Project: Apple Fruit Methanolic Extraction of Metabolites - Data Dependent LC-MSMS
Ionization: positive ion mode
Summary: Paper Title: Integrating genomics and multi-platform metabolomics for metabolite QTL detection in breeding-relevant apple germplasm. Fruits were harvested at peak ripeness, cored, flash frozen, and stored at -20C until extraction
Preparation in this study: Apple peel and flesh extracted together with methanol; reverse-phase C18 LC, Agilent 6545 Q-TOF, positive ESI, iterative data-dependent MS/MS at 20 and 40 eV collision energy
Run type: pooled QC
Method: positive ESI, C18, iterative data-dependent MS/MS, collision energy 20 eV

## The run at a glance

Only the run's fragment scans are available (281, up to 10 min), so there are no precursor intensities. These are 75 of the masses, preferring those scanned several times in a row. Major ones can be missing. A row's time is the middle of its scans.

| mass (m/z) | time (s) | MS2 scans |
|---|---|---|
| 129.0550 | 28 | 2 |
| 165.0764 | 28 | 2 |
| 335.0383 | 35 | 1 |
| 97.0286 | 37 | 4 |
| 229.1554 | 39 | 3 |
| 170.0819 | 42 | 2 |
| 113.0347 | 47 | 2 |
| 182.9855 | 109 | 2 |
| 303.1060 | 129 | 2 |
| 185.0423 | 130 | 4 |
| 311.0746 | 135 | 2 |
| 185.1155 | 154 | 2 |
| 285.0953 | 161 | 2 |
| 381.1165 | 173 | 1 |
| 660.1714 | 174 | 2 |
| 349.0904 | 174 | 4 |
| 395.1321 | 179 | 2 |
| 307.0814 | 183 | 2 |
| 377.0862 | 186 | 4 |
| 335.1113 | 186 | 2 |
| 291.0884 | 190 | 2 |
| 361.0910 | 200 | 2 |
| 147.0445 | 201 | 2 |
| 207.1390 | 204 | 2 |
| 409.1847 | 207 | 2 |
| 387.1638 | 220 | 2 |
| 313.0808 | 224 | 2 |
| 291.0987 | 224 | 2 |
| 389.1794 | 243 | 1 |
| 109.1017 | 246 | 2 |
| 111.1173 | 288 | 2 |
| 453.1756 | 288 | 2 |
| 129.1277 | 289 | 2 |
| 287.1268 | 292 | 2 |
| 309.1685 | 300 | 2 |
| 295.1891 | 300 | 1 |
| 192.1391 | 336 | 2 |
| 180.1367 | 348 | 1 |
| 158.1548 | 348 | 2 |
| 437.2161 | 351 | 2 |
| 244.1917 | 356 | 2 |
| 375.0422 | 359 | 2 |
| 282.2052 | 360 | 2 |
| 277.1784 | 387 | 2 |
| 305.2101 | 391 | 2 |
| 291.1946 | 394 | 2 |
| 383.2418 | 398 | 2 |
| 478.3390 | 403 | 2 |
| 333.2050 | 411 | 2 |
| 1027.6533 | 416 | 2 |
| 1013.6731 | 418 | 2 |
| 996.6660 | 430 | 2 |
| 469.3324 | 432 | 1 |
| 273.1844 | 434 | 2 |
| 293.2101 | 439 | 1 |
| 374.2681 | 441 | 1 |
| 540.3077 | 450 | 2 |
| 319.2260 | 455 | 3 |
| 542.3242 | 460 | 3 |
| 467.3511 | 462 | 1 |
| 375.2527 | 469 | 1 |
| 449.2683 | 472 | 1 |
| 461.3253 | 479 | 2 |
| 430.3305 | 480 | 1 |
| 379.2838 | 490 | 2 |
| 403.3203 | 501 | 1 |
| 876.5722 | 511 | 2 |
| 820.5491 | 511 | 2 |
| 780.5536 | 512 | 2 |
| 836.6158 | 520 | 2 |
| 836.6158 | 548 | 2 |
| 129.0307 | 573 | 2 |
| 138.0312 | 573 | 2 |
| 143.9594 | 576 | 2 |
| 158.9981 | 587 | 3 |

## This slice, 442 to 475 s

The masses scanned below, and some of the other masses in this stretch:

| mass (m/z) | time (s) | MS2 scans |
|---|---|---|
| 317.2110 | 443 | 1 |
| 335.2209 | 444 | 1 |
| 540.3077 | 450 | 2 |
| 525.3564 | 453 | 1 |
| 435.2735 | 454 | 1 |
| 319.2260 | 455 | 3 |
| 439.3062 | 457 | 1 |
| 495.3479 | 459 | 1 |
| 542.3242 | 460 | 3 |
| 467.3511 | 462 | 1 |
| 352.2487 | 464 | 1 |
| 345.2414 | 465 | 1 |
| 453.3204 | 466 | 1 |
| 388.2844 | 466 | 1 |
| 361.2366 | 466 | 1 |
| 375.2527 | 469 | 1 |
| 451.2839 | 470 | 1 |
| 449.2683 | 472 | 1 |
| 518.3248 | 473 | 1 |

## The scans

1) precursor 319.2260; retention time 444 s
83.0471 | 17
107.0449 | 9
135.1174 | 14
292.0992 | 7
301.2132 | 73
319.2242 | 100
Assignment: A weak lead: FA 18:2;O, C18H32O3, [M+Na]+.
Annotated peaks: 83.0471 C3H8NaO+; 135.1174 C10H15+; 301.2132 C18H30NaO2+ (H2O lost); 319.2242 precursor

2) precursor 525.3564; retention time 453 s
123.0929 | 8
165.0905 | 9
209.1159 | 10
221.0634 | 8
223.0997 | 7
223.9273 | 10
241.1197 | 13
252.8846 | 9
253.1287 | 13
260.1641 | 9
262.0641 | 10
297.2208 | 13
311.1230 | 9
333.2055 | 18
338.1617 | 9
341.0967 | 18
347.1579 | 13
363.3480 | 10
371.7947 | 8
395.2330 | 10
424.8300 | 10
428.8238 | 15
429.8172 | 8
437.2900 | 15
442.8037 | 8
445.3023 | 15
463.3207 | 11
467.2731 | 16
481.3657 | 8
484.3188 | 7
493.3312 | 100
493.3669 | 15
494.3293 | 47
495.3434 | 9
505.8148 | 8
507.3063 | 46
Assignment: Neutral losses: CH4O to 493.3312. Fragments with one fitting formula: 123.0929 C7H11N2+.

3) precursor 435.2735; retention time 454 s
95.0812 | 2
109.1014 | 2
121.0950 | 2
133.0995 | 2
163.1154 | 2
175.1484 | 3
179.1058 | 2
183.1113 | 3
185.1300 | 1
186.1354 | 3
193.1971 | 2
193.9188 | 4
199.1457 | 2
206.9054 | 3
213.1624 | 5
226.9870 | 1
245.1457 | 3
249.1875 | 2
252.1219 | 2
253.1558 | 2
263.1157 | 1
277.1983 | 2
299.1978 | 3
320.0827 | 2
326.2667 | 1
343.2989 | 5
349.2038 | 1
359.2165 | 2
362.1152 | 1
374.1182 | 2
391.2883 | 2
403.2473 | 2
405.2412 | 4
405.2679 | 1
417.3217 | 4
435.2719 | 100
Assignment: Tentative composition C23H40NaO6+.

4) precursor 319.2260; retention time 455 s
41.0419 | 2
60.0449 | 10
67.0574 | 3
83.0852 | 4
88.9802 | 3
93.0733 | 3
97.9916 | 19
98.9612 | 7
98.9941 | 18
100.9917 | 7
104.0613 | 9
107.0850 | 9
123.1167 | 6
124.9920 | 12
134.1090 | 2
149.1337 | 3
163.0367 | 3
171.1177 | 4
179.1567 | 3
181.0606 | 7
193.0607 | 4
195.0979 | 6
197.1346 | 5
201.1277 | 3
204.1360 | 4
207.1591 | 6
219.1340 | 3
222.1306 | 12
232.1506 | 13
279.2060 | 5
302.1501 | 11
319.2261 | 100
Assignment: Tentative composition C18H32NaO3+. A better scan would help confirm this.

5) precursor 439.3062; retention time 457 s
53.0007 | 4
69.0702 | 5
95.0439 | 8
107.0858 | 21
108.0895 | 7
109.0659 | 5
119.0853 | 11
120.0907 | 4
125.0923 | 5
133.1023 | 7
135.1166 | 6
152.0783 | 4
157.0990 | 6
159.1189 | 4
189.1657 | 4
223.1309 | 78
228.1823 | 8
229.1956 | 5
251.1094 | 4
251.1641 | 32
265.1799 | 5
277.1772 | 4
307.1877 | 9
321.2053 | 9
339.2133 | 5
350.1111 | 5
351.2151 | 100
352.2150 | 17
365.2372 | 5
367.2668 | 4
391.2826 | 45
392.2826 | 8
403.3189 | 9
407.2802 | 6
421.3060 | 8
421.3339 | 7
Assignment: Tentative composition C25H43O6+.

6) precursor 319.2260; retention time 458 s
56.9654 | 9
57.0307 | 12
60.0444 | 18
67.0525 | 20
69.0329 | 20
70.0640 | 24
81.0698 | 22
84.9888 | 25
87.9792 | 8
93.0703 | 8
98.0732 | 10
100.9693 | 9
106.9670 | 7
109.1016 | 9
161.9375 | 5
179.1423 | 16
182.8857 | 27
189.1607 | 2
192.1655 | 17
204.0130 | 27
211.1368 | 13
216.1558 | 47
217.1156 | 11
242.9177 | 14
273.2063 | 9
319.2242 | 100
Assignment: Fragments with one fitting formula: 109.1016 C8H13+, 93.0703 C7H9+, 81.0698 C6H9+, 60.0444 C2H6NO+.

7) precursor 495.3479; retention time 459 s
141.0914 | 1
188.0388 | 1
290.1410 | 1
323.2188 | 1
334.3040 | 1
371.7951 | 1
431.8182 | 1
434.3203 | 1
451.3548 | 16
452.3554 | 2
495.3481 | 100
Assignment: Ion C30H48NaO4+, likely [M+Na]+ of C30H48O4; structure open. Class: Prenol lipids.
Annotated peaks: 451.3548 C29H48NaO2+ (CO2 lost); 495.3481 precursor
Structure candidates for C30H48O4 [M+Na]+, most likely first: Hederagenin, CC1(C)CCC2(C(=O)O)CCC3(C)C(=CCC4C5(C)CCC(O)C(C)(CO)C5CCC43C)C2C1 (0.49); Maslinic acid, CC1(C)CCC2(C(=O)O)CCC3(C)C(=CCC4C5(C)CC(O)C(O)C(C)(C)C5CCC43C)C2C1 (0.11); Echinocystic acid, CC1(C)CCC2(C(=O)O)C(O)CC3(C)C(=CCC4C5(C)CCC(O)C(C)(C)C5CCC43C)C2C1 (0.11); none of these (0.29)

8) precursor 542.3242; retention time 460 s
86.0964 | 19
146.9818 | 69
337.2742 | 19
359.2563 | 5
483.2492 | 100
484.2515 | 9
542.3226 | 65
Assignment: Ion C26H50NNaO7P+, likely [M+Na]+ of C26H50NO7P; structure open. Class: Glycerophospholipids.
Annotated peaks: 86.0964 C5H12N+; 146.9818 C2H5NaO4P+; 359.2563 C21H36NaO3+; 483.2492 C23H41NaO7P+ (C3H9N lost); 542.3226 precursor

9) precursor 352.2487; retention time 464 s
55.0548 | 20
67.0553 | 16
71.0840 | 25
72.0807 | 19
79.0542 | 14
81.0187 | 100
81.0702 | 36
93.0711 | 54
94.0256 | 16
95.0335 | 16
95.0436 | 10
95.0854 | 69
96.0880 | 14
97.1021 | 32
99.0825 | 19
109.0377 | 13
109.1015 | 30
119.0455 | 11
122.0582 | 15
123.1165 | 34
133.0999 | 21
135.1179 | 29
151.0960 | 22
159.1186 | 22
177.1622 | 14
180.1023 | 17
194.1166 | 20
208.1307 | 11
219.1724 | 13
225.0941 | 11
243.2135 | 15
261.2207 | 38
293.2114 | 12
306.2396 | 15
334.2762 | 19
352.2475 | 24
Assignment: Tentative composition C20H34NO4+.
Annotated peaks: 55.0548 C4H7+; 67.0553 C5H7+; 79.0542 C6H7+; 81.0702 C6H9+; 93.0711 C7H9+; 95.0335 C2H7O4+; 95.0854 C7H11+; 97.1021 C7H13+; 109.1015 C8H13+; 123.1165 C9H15+; 135.1179 C10H15+; 151.0960 C6H15O4+; 180.1023 C10H14NO2+; 261.2207 C18H29O+ (C2H5NO3 lost); 293.2114 C18H29O3+ (C2H5NO lost); 352.2475 precursor

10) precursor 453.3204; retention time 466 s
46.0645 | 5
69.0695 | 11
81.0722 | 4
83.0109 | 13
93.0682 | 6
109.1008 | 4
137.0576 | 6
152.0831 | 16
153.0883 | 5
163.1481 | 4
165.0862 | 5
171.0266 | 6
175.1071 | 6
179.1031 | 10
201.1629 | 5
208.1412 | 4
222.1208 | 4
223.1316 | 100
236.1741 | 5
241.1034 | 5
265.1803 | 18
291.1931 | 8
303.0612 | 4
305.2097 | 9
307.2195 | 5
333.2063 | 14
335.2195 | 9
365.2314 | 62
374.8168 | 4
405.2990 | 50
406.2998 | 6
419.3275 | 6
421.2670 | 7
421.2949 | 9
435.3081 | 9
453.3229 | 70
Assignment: Tentative composition C24H46NaO6+.
Annotated peaks: 69.0695 C5H9+; 83.0109 C2H4NaO2+; 137.0576 C6H10NaO2+; 152.0831 C9H12O2+•; 163.1481 C12H19+; 171.0266 C5H8NaO5+; 223.1316 C11H20NaO3+; 291.1931 C16H28NaO3+; 305.2097 C17H30NaO3+; 335.2195 C18H32NaO4+; 365.2314 C19H34NaO5+ (C5H12O lost); 405.2990 C23H42NaO4+ (CH4O2 lost); 421.2949 C23H42NaO5+ (CH4O lost); 435.3081 C24H44NaO5+ (H2O lost); 453.3229 precursor

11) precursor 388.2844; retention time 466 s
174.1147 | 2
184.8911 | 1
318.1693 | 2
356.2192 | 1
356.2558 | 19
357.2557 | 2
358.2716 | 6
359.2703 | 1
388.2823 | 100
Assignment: Neutral losses: CH2O to 358.2716, CH4O to 356.2558.

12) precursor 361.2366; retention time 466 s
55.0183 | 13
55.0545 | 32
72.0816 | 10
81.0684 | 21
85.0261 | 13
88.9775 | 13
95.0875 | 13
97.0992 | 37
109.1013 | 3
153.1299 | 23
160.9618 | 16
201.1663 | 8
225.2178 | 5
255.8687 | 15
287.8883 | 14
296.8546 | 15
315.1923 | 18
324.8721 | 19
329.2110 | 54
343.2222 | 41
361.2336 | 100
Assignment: Tentative composition C20H34NaO4+.

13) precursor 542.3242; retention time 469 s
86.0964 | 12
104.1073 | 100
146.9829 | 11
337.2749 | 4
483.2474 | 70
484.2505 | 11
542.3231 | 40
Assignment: Ion C26H50NNaO7P+, likely [M+Na]+ of C26H50NO7P; structure open. Class: Glycerophospholipids.
Annotated peaks: 86.0964 C5H12N+; 104.1073 C5H14NO+; 146.9829 C2H5NaO4P+; 337.2749 C21H37O3+; 483.2474 C23H41NaO7P+ (C3H9N lost); 542.3231 precursor

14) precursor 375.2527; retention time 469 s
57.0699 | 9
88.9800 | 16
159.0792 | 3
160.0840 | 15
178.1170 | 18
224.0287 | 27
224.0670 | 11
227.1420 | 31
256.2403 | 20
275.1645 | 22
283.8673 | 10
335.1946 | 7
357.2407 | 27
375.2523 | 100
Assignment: Neutral losses: H2O to 357.2407. Fragments with one fitting formula: 57.0699 C4H9+.

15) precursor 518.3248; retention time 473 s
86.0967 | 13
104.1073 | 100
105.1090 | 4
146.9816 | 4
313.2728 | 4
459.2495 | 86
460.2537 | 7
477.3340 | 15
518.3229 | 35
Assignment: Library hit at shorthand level: LPC 16:0 | C24H50NO7P | [M+Na]+. Branching and the place of the chain on the backbone are not determined. Class: lysophosphatidylcholine.
Annotated peaks: 86.0967 C5H12N+; 104.1073 C5H14NO+; 146.9816 C2H5NaO4P+; 313.2728 C19H37O3+; 459.2495 C21H41NaO7P+ (C3H9N lost); 518.3229 precursor

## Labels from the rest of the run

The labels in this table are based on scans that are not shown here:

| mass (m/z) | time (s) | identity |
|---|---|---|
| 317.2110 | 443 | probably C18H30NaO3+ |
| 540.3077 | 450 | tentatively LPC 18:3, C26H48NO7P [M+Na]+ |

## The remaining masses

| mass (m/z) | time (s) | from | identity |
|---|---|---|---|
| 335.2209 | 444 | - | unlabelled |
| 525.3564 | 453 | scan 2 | unlabelled |
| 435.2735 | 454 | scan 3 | tentatively C23H40NaO6+ |
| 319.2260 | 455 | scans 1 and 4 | tentatively FA 18:2;O, C18H32O3 [M+Na]+ |
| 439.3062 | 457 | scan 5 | tentatively C25H43O6+ |
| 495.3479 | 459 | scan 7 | probably C30H48O4 [M+Na]+ |
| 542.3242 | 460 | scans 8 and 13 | probably C26H50NO7P [M+Na]+ |
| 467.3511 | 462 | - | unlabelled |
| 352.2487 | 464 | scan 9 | tentatively C20H34NO4+ |
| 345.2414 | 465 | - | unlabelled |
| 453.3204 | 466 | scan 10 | tentatively C24H46NaO6+ |
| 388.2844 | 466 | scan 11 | unlabelled |
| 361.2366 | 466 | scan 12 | tentatively C20H34NaO4+ |
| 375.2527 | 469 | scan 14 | unlabelled |
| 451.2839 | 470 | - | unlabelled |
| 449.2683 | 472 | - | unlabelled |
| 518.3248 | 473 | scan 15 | putatively LPC 16:0, C24H50NO7P [M+Na]+ |